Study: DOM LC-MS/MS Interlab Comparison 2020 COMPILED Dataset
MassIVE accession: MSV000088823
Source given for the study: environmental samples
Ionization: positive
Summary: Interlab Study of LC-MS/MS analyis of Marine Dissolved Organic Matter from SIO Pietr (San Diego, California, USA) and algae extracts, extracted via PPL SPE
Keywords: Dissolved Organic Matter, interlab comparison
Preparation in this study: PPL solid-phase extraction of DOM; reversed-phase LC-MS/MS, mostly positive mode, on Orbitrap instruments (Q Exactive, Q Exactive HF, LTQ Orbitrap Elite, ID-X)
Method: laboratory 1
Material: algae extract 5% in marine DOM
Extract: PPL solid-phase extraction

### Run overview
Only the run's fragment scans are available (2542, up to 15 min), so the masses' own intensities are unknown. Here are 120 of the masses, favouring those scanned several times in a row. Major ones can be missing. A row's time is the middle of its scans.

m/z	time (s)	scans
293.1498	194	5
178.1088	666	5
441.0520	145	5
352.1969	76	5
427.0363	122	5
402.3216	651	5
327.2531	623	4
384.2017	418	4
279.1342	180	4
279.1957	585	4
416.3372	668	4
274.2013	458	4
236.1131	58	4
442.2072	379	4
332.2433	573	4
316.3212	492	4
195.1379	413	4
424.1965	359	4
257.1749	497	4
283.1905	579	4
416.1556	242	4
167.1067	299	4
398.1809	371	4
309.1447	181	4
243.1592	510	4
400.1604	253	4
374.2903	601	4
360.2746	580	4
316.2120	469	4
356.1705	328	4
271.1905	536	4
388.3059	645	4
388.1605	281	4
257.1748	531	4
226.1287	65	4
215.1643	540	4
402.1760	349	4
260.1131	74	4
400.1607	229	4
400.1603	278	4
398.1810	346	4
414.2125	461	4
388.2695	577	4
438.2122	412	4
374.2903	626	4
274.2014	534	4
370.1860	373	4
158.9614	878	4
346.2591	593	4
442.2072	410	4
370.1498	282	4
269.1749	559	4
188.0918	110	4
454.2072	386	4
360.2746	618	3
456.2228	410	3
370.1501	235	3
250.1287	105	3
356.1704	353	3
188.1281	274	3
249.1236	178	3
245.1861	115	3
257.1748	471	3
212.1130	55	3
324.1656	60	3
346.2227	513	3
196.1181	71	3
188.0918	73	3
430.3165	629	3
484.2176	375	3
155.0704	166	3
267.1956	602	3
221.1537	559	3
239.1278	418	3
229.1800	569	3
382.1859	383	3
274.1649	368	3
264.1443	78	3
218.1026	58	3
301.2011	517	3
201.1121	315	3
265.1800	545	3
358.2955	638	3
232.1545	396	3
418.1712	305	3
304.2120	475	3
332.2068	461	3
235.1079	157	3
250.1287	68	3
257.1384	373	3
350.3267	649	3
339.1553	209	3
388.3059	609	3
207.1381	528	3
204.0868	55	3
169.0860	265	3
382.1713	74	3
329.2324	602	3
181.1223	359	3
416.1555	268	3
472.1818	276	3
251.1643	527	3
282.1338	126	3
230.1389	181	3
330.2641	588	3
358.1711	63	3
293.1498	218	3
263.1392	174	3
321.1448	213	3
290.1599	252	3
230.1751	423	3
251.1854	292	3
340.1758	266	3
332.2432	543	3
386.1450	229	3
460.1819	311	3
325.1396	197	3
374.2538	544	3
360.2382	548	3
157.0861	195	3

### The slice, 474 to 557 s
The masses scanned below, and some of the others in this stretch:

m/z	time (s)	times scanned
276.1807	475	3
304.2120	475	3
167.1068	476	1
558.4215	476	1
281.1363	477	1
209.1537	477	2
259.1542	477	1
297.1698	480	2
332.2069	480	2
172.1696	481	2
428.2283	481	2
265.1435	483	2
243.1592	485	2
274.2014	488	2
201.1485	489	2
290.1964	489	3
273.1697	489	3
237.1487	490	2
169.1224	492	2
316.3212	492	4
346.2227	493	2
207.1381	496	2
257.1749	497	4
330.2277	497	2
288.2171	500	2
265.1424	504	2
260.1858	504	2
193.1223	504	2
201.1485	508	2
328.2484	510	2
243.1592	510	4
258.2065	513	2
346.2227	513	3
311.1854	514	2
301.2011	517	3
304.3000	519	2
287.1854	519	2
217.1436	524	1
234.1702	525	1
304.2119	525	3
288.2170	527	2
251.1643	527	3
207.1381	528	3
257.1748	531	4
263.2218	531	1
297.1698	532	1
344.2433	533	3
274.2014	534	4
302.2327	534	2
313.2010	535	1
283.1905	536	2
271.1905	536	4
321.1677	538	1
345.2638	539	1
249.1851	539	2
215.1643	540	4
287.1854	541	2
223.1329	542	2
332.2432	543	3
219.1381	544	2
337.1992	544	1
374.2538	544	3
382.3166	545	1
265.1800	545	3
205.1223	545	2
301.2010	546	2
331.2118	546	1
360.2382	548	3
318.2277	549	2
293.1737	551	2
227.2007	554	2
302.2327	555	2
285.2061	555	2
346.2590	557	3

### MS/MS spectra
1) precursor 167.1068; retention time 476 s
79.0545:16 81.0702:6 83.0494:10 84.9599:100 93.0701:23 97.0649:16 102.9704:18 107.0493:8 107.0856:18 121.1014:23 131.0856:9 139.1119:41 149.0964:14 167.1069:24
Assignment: Ion formula C10H15O2+; adduct and structure open. Estimated probability 1.00.
Peak formulas, by exact mass: 79.0545 = C6H7+ loss of C4H8O2; 81.0702 = C6H9+ loss of C4H6O2; 83.0494 = C5H7O+ loss of C5H8O; 93.0701 = C7H9+ loss of C3H6O2; 97.0649 = C6H9O+ loss of C4H6O; 107.0493 = C7H7O+ loss of C3H8O; 107.0856 = C8H11+ loss of C2H4O2; 121.1014 = C9H13+ loss of CH2O2; 131.0856 = C10H11+ loss of 2 H2O; 139.1119 = C9H15O+ loss of CO; 149.0964 = C10H13O+ loss of H2O; 167.1069 = C10H15O2+ (precursor)

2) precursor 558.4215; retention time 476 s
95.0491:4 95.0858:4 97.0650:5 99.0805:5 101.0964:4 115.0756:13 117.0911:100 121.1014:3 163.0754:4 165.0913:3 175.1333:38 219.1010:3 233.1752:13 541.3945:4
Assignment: [M+NH4]+ of C27H56O10; best candidate, uncertain: PPG (9), CC(O)COC(C)COC(C)COC(C)COC(C)COC(C)COC(C)COC(C)COC(C)CO. Estimated probability 0.64.
Peak formulas, by exact mass: 95.0858 = C7H11+; 97.0650 = C6H9O+; 99.0805 = C6H11O+; 101.0964 = C6H13O+; 115.0756 = C6H11O2+; 117.0911 = C6H13O2+; 163.0754 = C10H11O2+; 175.1333 = C9H19O3+; 233.1752 = C12H25O4+; 541.3945 = C27H57O10+ loss of NH3
Candidates for C27H56O10 [M+NH4]+, with the chance of each: PPG (9), CC(O)COC(C)COC(C)COC(C)COC(C)COC(C)COC(C)COC(C)COC(C)CO: 0.64; none of these: 0.36

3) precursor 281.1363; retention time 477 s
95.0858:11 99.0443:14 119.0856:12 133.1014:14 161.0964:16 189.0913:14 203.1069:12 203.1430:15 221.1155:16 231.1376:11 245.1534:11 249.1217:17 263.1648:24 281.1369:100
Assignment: Likely formula C13H22O5 ([M+Na]+, ion C13H22NaO5+). Another ion of the same compound would help confirm this. Estimated probability 0.92.
Peak formulas, by exact mass: 95.0858 = C7H11+; 99.0443 = C5H7O2+; 119.0856 = C9H11+; 133.1014 = C10H13+; 161.0964 = C11H13O+; 189.0913 = C12H13O2+; 203.1069 = C13H15O2+; 221.1155 = C11H18NaO3+ loss of C2H4O2; 281.1369 = C13H22NaO5+ (precursor)

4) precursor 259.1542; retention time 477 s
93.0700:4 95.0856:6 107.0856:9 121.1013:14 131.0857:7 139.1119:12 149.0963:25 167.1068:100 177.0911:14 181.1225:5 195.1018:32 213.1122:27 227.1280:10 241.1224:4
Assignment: Comes out with scan 3, and together they fit one molecule, C13H22O5, as [M+Na]+ there and [M+H]+ here. [M+H]+ of C13H22O5; a weak lead is dimethyl 4-oxoundecanedioate, COC(=O)CCCCCCC(=O)CCC(=O)OC or something close to it. Estimated probability 0.51.
Peak formulas, by exact mass: 93.0700 = C7H9+; 95.0856 = C7H11+; 107.0856 = C8H11+; 121.1013 = C9H13+; 131.0857 = C10H11+; 139.1119 = C9H15O+; 149.0963 = C10H13O+; 167.1068 = C10H15O2+ loss of C3H8O3; 177.0911 = C11H13O2+; 181.1225 = C11H17O2+ loss of C2H6O3; 195.1018 = C11H15O3+; 213.1122 = C11H17O4+ loss of C2H6O; 227.1280 = C12H19O4+ loss of CH4O
Candidates for C13H22O5 [M+H]+, with the chance of each: dimethyl 4-oxoundecanedioate, COC(=O)CCCCCCC(=O)CCC(=O)OC: 0.14; none of these: 0.86

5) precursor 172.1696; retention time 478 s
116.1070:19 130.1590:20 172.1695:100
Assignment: Likely formula C10H21NO ([M+H]+, ion C10H22NO+). Estimated probability 0.99.
Peak formulas, by exact mass: 116.1070 = C6H14NO+ loss of C4H8; 130.1590 = C8H20N+ loss of C2H2O; 172.1695 = C10H22NO+ (precursor)
Candidates for C10H21NO [M+H]+, with the chance of each: N,N-Dibutylacetamide, CCCCN(CCCC)C(C)=O: 0.39; none of these: 0.61

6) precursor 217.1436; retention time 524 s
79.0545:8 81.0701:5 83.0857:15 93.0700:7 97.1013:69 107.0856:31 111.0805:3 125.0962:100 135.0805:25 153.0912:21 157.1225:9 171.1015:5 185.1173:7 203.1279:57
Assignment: [M+H]+ of C11H20O4, probably Dimethyl azelate, COC(=O)CCCCCCCC(=O)OC. Estimated probability 0.71.
Peak formulas, by exact mass: 79.0545 = C6H7+; 81.0701 = C6H9+; 83.0857 = C6H11+; 93.0700 = C7H9+; 97.1013 = C7H13+; 107.0856 = C8H11+; 125.0962 = C8H13O+ loss of C3H8O3; 135.0805 = C9H11O+; 153.0912 = C9H13O2+; 157.1225 = C9H17O2+ loss of C2H4O2; 171.1015 = C9H15O3+ loss of C2H6O; 185.1173 = C10H17O3+ loss of CH4O; 203.1279 = C10H19O4+ loss of CH2
Candidates for C11H20O4 [M+H]+, with the chance of each: Dimethyl azelate, COC(=O)CCCCCCCC(=O)OC: 0.71; 10-Methoxy-10-oxodecanoic acid, COC(=O)CCCCCCCCC(=O)O: 0.04; none of these: 0.25

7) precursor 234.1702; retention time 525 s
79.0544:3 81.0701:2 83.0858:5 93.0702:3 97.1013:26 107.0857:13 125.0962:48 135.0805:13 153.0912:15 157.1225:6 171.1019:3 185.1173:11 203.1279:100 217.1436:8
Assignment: Comes out with scan 6, and together they fit one molecule, C11H20O4, as [M+H]+ there and [M+NH4]+ here. [M+NH4]+ of C11H20O4; best candidate, uncertain: Dimethyl azelate, COC(=O)CCCCCCCC(=O)OC. Estimated probability 0.52.
Peak formulas, by exact mass: 83.0858 = C6H11+; 97.1013 = C7H13+; 107.0857 = C8H11+; 125.0962 = C8H13O+; 135.0805 = C9H11O+; 153.0912 = C9H13O2+; 157.1225 = C9H17O2+ loss of C2H7NO2; 185.1173 = C10H17O3+; 203.1279 = C10H19O4+ loss of CH5N; 217.1436 = C11H21O4+ loss of NH3
Candidates for C11H20O4 [M+NH4]+, with the chance of each: Dimethyl azelate, COC(=O)CCCCCCCC(=O)OC: 0.52; 10-Methoxy-10-oxodecanoic acid, COC(=O)CCCCCCCCC(=O)O: 0.06; none of these: 0.42

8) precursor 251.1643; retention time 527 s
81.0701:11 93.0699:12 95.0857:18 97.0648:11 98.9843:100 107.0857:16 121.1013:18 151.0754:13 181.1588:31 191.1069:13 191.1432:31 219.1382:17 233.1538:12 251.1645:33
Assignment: Likely formula C15H22O3 ([M+H]+, ion C15H23O3+). Estimated probability 0.87.
Peak formulas, by exact mass: 81.0701 = C6H9+; 93.0699 = C7H9+; 95.0857 = C7H11+; 97.0648 = C6H9O+; 107.0857 = C8H11+; 121.1013 = C9H13+; 151.0754 = C9H11O2+; 181.1588 = C12H21O+ loss of C3H2O2; 191.1069 = C12H15O2+ loss of C3H8O; 191.1432 = C13H19O+ loss of C2H4O2; 219.1382 = C14H19O2+ loss of CH4O; 233.1538 = C15H21O2+ loss of H2O; 251.1645 = C15H23O3+ (precursor)

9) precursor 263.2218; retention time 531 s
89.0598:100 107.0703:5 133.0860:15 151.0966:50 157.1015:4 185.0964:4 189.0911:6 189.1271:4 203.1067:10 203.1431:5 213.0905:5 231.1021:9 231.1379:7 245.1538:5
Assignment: [M+H]+ of C14H30O4; a weak lead is 2-[2-(2-octoxyethoxy)ethoxy]ethanol, CCCCCCCCOCCOCCOCCO or something close to it. Estimated probability 0.51.
Peak formulas, by exact mass: 107.0703 = C4H11O3+; 151.0966 = C6H15O4+
Candidates for C14H30O4 [M+H]+, with the chance of each: 2-[2-(2-octoxyethoxy)ethoxy]ethanol, CCCCCCCCOCCOCCOCCO: 0.20; none of these: 0.80

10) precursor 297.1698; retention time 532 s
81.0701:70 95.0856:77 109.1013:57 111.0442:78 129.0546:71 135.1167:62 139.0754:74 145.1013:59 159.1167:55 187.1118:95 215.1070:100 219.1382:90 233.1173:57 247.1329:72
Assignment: Likely formula C16H24O5 ([M+H]+, ion C16H25O5+). Estimated probability 0.82.
Peak formulas, by exact mass: 81.0701 = C6H9+; 95.0856 = C7H11+; 109.1013 = C8H13+; 111.0442 = C6H7O2+; 129.0546 = C6H9O3+; 135.1167 = C10H15+; 139.0754 = C8H11O2+; 145.1013 = C11H13+; 159.1167 = C12H15+; 187.1118 = C13H15O+; 215.1070 = C14H15O2+; 219.1382 = C14H19O2+ loss of C2H6O3; 233.1173 = C14H17O3+; 247.1329 = C15H19O3+

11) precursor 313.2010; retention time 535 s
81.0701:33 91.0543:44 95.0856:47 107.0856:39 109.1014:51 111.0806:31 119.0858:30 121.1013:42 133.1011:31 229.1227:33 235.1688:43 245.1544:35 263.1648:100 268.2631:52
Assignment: Tentative composition C17H29O5+. Estimated probability 0.81.
Peak formulas, by exact mass: 81.0701 = C6H9+; 91.0543 = C7H7+; 95.0856 = C7H11+; 107.0856 = C8H11+; 109.1014 = C8H13+; 111.0806 = C7H11O+; 119.0858 = C9H11+; 121.1013 = C9H13+; 133.1011 = C10H13+; 229.1227 = C15H17O2+; 235.1688 = C15H23O2+ loss of C2H6O3; 245.1544 = C16H21O2+; 263.1648 = C16H23O3+
Candidates for C17H28O5 [M+H]+, with the chance of each: CC(=O)OC1C(C(C)(C)O)CCC2(C)OC2CCC2(C)OC12: 0.17; CC(=O)OC1C(C(C)C)CCC2(C)OC2CC(O)C2(C)OC12: 0.16; CC(=O)OC1C(C(C)C)CCC2(C)OC2C(O)CC2(C)OC12 (in silico): 0.03; none of these: 0.64

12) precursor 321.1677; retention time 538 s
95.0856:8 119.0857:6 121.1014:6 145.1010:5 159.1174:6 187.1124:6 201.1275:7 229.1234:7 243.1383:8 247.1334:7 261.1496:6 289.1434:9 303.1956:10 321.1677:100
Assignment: Tentative composition C16H26NaO5+. Another ion of the same compound would help confirm this. Estimated probability 0.85.
Peak formulas, by exact mass: 95.0856 = C7H11+; 119.0857 = C9H11+; 121.1014 = C9H13+; 145.1010 = C11H13+; 159.1174 = C12H15+; 187.1124 = C13H15O+; 201.1275 = C14H17O+; 229.1234 = C15H17O2+; 243.1383 = C16H19O2+; 247.1334 = C15H19O3+; 261.1496 = C16H21O3+; 321.1677 = C16H26NaO5+ (precursor)

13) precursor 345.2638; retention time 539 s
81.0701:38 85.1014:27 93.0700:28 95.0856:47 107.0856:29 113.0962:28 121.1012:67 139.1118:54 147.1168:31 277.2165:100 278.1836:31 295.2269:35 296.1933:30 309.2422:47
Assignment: A weak lead: FA 18:1;O3 methyl ester, C19H36O5, [M+H]+. Estimated probability 0.52.
Peak formulas, by exact mass: 81.0701 = C6H9+; 85.1014 = C6H13+; 93.0700 = C7H9+; 95.0856 = C7H11+; 107.0856 = C8H11+; 113.0962 = C7H13O+; 121.1012 = C9H13+; 139.1118 = C9H15O+; 147.1168 = C11H15+; 277.2165 = C18H29O2+; 295.2269 = C18H31O3+; 309.2422 = C19H33O3+ loss of 2 H2O

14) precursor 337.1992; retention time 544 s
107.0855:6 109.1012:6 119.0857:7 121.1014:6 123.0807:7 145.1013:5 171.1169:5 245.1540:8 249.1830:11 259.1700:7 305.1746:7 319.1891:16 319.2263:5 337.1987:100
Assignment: Tentative composition C17H30NaO5+. Another ion of the same compound would help confirm this. Estimated probability 0.70.
Peak formulas, by exact mass: 107.0855 = C8H11+; 109.1012 = C8H13+; 119.0857 = C9H11+; 121.1014 = C9H13+; 123.0807 = C8H11O+; 145.1013 = C11H13+; 171.1169 = C13H15+; 245.1540 = C16H21O2+; 249.1830 = C14H26NaO2+ loss of C3H4O3; 259.1700 = C17H23O2+; 319.1891 = C17H28NaO4+ loss of H2O; 337.1987 = C17H30NaO5+ (precursor)

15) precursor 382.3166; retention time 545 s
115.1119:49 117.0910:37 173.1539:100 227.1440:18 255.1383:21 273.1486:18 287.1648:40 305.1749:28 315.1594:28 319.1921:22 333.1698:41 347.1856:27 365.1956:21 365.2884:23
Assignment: Likely formula C19H40O6 ([M+NH4]+, ion C19H44NO6+).

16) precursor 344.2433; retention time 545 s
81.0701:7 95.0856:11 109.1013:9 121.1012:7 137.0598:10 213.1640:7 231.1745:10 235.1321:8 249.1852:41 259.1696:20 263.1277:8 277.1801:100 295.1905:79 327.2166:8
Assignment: Ion formula C18H34NO5+; adduct and structure open. Estimated probability 1.00.
Peak formulas, by exact mass: 81.0701 = C6H9+; 95.0856 = C7H11+; 109.1013 = C8H13+; 121.1012 = C9H13+; 137.0598 = C8H9O2+; 213.1640 = C16H21+; 231.1745 = C16H23O+; 249.1852 = C16H25O2+; 259.1696 = C17H23O2+; 277.1801 = C17H25O3+; 295.1905 = C17H27O4+; 327.2166 = C18H31O5+ loss of NH3

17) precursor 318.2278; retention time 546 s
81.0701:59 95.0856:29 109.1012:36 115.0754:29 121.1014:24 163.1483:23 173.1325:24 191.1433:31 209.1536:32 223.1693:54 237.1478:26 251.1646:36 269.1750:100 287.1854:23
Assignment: Likely formula C16H28O5 ([M+NH4]+, ion C16H32NO5+). Estimated probability 0.98.
Peak formulas, by exact mass: 81.0701 = C6H9+; 95.0856 = C7H11+; 109.1012 = C8H13+; 115.0754 = C6H11O2+; 121.1014 = C9H13+; 163.1483 = C12H19+; 173.1325 = C13H17+; 191.1433 = C13H19O+; 209.1536 = C13H21O2+; 223.1693 = C14H23O2+; 237.1478 = C14H21O3+; 251.1646 = C15H23O3+; 269.1750 = C15H25O4+; 287.1854 = C15H27O5+ loss of CH5N

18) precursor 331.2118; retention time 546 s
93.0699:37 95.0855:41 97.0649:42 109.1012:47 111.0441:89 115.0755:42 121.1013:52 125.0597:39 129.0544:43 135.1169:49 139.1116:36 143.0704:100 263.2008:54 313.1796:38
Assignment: Likely formula C17H30O6 ([M+H]+, ion C17H31O6+). Estimated probability 0.85.
Peak formulas, by exact mass: 93.0699 = C7H9+; 95.0855 = C7H11+; 97.0649 = C6H9O+; 109.1012 = C8H13+; 111.0441 = C6H7O2+; 115.0755 = C6H11O2+; 121.1013 = C9H13+; 125.0597 = C7H9O2+; 129.0544 = C6H9O3+; 135.1169 = C10H15+; 139.1116 = C9H15O+; 143.0704 = C7H11O3+

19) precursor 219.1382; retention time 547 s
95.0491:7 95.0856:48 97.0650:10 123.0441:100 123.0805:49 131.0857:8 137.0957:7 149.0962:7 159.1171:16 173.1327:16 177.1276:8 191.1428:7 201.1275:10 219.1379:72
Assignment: Ion formula C14H19O2+; adduct and structure open. Estimated probability 1.00.
Peak formulas, by exact mass: 95.0491 = C6H7O+; 95.0856 = C7H11+; 97.0650 = C6H9O+; 123.0441 = C7H7O2+ loss of C7H12; 123.0805 = C8H11O+ loss of C6H8O; 131.0857 = C10H11+ loss of C4H8O2; 137.0957 = C9H13O+ loss of C5H6O; 149.0962 = C10H13O+ loss of C4H6O; 159.1171 = C12H15+ loss of C2H4O2; 173.1327 = C13H17+ loss of CH2O2; 177.1276 = C12H17O+ loss of C2H2O; 191.1428 = C13H19O+ loss of CO; 201.1275 = C14H17O+ loss of H2O; 219.1379 = C14H19O2+ (precursor)

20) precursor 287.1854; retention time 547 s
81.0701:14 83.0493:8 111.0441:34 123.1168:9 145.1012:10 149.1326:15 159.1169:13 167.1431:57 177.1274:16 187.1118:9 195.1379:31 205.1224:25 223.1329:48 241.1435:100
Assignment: Ion formula C15H27O5+; adduct and structure open. Estimated probability 1.00.
Peak formulas, by exact mass: 81.0701 = C6H9+; 83.0493 = C5H7O+; 111.0441 = C6H7O2+; 123.1168 = C9H15+; 145.1012 = C11H13+; 149.1326 = C11H17+; 159.1169 = C12H15+; 167.1431 = C11H19O+; 177.1274 = C12H17O+; 187.1118 = C13H15O+; 195.1379 = C12H19O2+ loss of C3H8O3; 205.1224 = C13H17O2+; 223.1329 = C13H19O3+; 241.1435 = C13H21O4+ loss of C2H6O

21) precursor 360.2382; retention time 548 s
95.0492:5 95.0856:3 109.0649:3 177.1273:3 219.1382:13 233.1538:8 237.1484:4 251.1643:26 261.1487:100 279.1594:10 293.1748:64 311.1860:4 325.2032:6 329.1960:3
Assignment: Likely formula C18H30O6 ([M+NH4]+, ion C18H34NO6+). Estimated probability 1.00.
Peak formulas, by exact mass: 95.0492 = C6H7O+; 233.1538 = C15H21O2+; 251.1643 = C15H23O3+; 261.1487 = C16H21O3+; 279.1594 = C16H23O4+; 293.1748 = C17H25O4+

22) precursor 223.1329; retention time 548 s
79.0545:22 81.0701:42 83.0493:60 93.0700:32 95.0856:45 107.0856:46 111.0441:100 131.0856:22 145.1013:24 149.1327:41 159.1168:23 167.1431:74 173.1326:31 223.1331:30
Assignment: Ion formula C13H19O3+; adduct and structure open. May be an in-source fragment. Estimated probability 1.00.
Peak formulas, by exact mass: 79.0545 = C6H7+; 81.0701 = C6H9+; 83.0493 = C5H7O+; 93.0700 = C7H9+; 95.0856 = C7H11+; 107.0856 = C8H11+; 111.0441 = C6H7O2+; 131.0856 = C10H11+ loss of C3H8O3; 145.1013 = C11H13+ loss of C2H6O3; 149.1327 = C11H17+ loss of C2H2O3; 159.1168 = C12H15+ loss of CH2O2 + H2O; 167.1431 = C11H19O+ loss of C2O2; 223.1331 = C13H19O3+ (precursor)

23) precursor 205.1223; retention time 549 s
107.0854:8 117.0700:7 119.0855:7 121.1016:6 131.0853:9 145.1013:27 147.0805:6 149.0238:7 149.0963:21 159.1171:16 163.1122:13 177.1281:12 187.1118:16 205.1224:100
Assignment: Ion formula C13H17O2+; adduct and structure open. May be an in-source fragment. Estimated probability 0.99.
Peak formulas, by exact mass: 107.0854 = C8H11+ loss of C5H6O2; 117.0700 = C9H9+ loss of C4H8O2; 119.0855 = C9H11+ loss of C4H6O2; 121.1016 = C9H13+ loss of C4H4O2; 131.0853 = C10H11+ loss of C3H6O2; 145.1013 = C11H13+ loss of C2H4O2; 147.0805 = C10H11O+ loss of C3H6O; 149.0963 = C10H13O+ loss of C3H4O; 159.1171 = C12H15+ loss of CH2O2; 163.1122 = C11H15O+ loss of C2H2O; 177.1281 = C12H17O+ loss of CO; 187.1118 = C13H15O+ loss of H2O; 205.1224 = C13H17O2+ (precursor)

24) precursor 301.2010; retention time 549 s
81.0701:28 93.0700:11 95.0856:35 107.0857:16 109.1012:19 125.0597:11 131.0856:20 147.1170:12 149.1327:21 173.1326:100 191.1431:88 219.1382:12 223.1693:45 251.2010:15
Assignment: Elutes with scan 17, and together they fit one molecule, C16H28O5, as [M+NH4]+ there and [M+H]+ here. So this ion is probably C16H29O5+.
Peak formulas, by exact mass: 81.0701 = C6H9+; 93.0700 = C7H9+; 95.0856 = C7H11+; 107.0857 = C8H11+; 109.1012 = C8H13+; 125.0597 = C7H9O2+; 131.0856 = C10H11+; 147.1170 = C11H15+; 149.1327 = C11H17+; 173.1326 = C13H17+; 191.1431 = C13H19O+; 219.1382 = C14H19O2+; 223.1693 = C14H23O2+ loss of C2H6O3

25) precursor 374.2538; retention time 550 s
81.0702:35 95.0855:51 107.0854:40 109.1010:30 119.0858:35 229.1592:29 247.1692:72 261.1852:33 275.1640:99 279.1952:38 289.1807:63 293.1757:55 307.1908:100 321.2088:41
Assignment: Likely formula C19H32O6 ([M+NH4]+, ion C19H36NO6+). Estimated probability 0.96.
Peak formulas, by exact mass: 81.0702 = C6H9+; 95.0855 = C7H11+; 107.0854 = C8H11+; 109.1010 = C8H13+; 119.0858 = C9H11+; 229.1592 = C16H21O+; 247.1692 = C16H23O2+; 261.1852 = C17H25O2+; 275.1640 = C17H23O3+; 279.1952 = C17H27O3+; 289.1807 = C18H25O3+; 293.1757 = C17H25O4+; 307.1908 = C18H27O4+

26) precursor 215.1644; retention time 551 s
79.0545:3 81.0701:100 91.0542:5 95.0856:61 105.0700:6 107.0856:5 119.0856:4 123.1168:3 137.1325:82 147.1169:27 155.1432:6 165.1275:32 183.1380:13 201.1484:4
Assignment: Likely formula C12H22O3 ([M+H]+, ion C12H23O3+). Estimated probability 0.97.
Peak formulas, by exact mass: 81.0701 = C6H9+; 91.0542 = C7H7+; 95.0856 = C7H11+; 105.0700 = C8H9+; 107.0856 = C8H11+; 137.1325 = C10H17+ loss of C2H6O3; 147.1169 = C11H15+; 155.1432 = C10H19O+ loss of C2H4O2; 165.1275 = C11H17O+; 183.1380 = C11H19O2+ loss of CH4O; 201.1484 = C11H21O3+ loss of CH2

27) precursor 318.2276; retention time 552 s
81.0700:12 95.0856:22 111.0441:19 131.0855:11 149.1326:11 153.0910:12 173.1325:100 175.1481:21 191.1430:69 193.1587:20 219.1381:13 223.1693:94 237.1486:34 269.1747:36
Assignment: Ion formula C16H32NO5+; adduct and structure open. Estimated probability 1.00.
Peak formulas, by exact mass: 81.0700 = C6H9+; 95.0856 = C7H11+; 111.0441 = C6H7O2+; 131.0855 = C10H11+; 149.1326 = C11H17+; 153.0910 = C9H13O2+; 173.1325 = C13H17+; 175.1481 = C13H19+; 191.1430 = C13H19O+; 193.1587 = C13H21O+; 219.1381 = C14H19O2+; 223.1693 = C14H23O2+; 237.1486 = C14H21O3+; 269.1747 = C15H25O4+

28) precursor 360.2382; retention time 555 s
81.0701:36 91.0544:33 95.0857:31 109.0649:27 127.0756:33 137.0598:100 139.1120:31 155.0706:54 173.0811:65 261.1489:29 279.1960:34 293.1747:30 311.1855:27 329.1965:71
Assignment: Ion formula C18H34NO6+; adduct and structure open. Estimated probability 0.97.
Peak formulas, by exact mass: 81.0701 = C6H9+; 91.0544 = C7H7+; 95.0857 = C7H11+; 109.0649 = C7H9O+; 127.0756 = C7H11O2+; 137.0598 = C8H9O2+; 139.1120 = C9H15O+; 155.0706 = C8H11O3+; 173.0811 = C8H13O4+; 261.1489 = C16H21O3+; 279.1960 = C17H27O3+; 293.1747 = C17H25O4+; 311.1855 = C17H27O5+; 329.1965 = C17H29O6+ loss of CH5N

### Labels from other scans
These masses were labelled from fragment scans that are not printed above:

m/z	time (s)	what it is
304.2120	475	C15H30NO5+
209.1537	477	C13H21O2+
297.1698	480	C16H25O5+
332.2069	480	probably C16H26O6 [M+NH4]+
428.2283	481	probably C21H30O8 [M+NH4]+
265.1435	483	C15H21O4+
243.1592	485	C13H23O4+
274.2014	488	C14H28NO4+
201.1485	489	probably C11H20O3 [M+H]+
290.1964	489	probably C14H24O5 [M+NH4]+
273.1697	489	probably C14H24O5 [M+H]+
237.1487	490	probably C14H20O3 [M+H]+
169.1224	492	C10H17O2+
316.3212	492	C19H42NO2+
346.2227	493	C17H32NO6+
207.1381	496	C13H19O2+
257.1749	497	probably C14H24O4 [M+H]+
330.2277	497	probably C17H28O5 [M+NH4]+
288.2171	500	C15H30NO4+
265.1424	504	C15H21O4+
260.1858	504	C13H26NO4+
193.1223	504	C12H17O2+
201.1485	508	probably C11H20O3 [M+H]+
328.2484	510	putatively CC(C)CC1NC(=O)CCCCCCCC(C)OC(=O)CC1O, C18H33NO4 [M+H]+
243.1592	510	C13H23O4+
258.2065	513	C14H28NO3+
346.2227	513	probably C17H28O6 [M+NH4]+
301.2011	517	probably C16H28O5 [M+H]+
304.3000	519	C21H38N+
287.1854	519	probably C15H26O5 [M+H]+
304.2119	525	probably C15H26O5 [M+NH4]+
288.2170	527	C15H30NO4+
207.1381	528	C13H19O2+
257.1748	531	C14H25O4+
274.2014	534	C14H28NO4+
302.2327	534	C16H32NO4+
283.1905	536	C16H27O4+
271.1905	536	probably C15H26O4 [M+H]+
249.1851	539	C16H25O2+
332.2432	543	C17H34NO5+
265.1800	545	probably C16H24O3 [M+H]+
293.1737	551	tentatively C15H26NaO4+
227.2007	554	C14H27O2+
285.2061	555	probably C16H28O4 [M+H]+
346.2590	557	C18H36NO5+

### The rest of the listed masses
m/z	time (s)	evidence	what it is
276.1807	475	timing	probably [M+NH4]+ of the molecule that gives 259.1542 (tentatively dimethyl 4-oxoundecanedioate or an isomer)
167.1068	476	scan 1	C10H15O2+
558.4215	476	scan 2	tentatively PPG (9), C27H56O10 [M+NH4]+, usually a lab contaminant
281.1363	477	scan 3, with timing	probably [M+Na]+ of the molecule that gives 259.1542 (tentatively dimethyl 4-oxoundecanedioate or an isomer)
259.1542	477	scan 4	tentatively dimethyl 4-oxoundecanedioate or an isomer, C13H22O5 [M+H]+
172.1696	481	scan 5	probably C10H21NO [M+H]+
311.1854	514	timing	probably [M+H-H2O]+ of the molecule that gives 346.2227 (C17H28O6)
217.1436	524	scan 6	likely Dimethyl azelate, C11H20O4 [M+H]+
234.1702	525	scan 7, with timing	probably [M+NH4]+ of the molecule that gives 217.1436 (likely Dimethyl azelate)
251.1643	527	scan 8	probably C15H22O3 [M+H]+
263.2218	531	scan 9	tentatively 2-[2-(2-octoxyethoxy)ethoxy]ethanol or an isomer, C14H30O4 [M+H]+, usually a lab contaminant
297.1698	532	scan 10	probably C16H24O5 [M+H]+
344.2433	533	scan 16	C18H34NO5+
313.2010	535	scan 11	tentatively C17H29O5+
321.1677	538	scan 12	tentatively C16H26NaO5+
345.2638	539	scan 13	tentatively FA 18:1;O3 methyl ester, C19H36O5 [M+H]+
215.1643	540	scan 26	probably C12H22O3 [M+H]+
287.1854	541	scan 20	C15H27O5+
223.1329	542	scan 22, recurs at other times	C13H19O3+ (perhaps background, or a peak's tail)
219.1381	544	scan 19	C14H19O2+
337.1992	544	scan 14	tentatively C17H30NaO5+
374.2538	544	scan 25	probably C19H32O6 [M+NH4]+
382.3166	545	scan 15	probably C19H40O6 [M+NH4]+
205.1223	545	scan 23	C13H17O2+
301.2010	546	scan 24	probably C16H28O5 [M+H]+
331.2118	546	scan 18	probably C17H30O6 [M+H]+
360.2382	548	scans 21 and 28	probably C18H30O6 [M+NH4]+
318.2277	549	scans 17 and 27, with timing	probably [M+NH4]+ of the molecule that gives 301.2010 (C16H28O5)
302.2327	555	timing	probably [M+NH4]+ of the molecule that gives 285.2061 (C16H28O4)

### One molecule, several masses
- At 477 s, 3 masses probably come from one molecule, tentatively dimethyl 4-oxoundecanedioate or an isomer (C13H22O5): 259.1542 [M+H]+, 281.1363 [M+Na]+ and 276.1807 [M+NH4]+.
- At 513 s, 2 masses probably come from one molecule, C17H28O6: 346.2227 [M+NH4]+ and 311.1854 [M+H-H2O]+.
- At 524 s, 2 masses probably come from one molecule, likely Dimethyl azelate (C11H20O4): 217.1436 [M+H]+ and 234.1702 [M+NH4]+.
- At 546 s, 2 masses probably come from one molecule, C16H28O5: 301.2010 [M+H]+ and 318.2277 [M+NH4]+.
- At 555 s, 2 masses probably come from one molecule, C16H28O4: 285.2061 [M+H]+ and 302.2327 [M+NH4]+.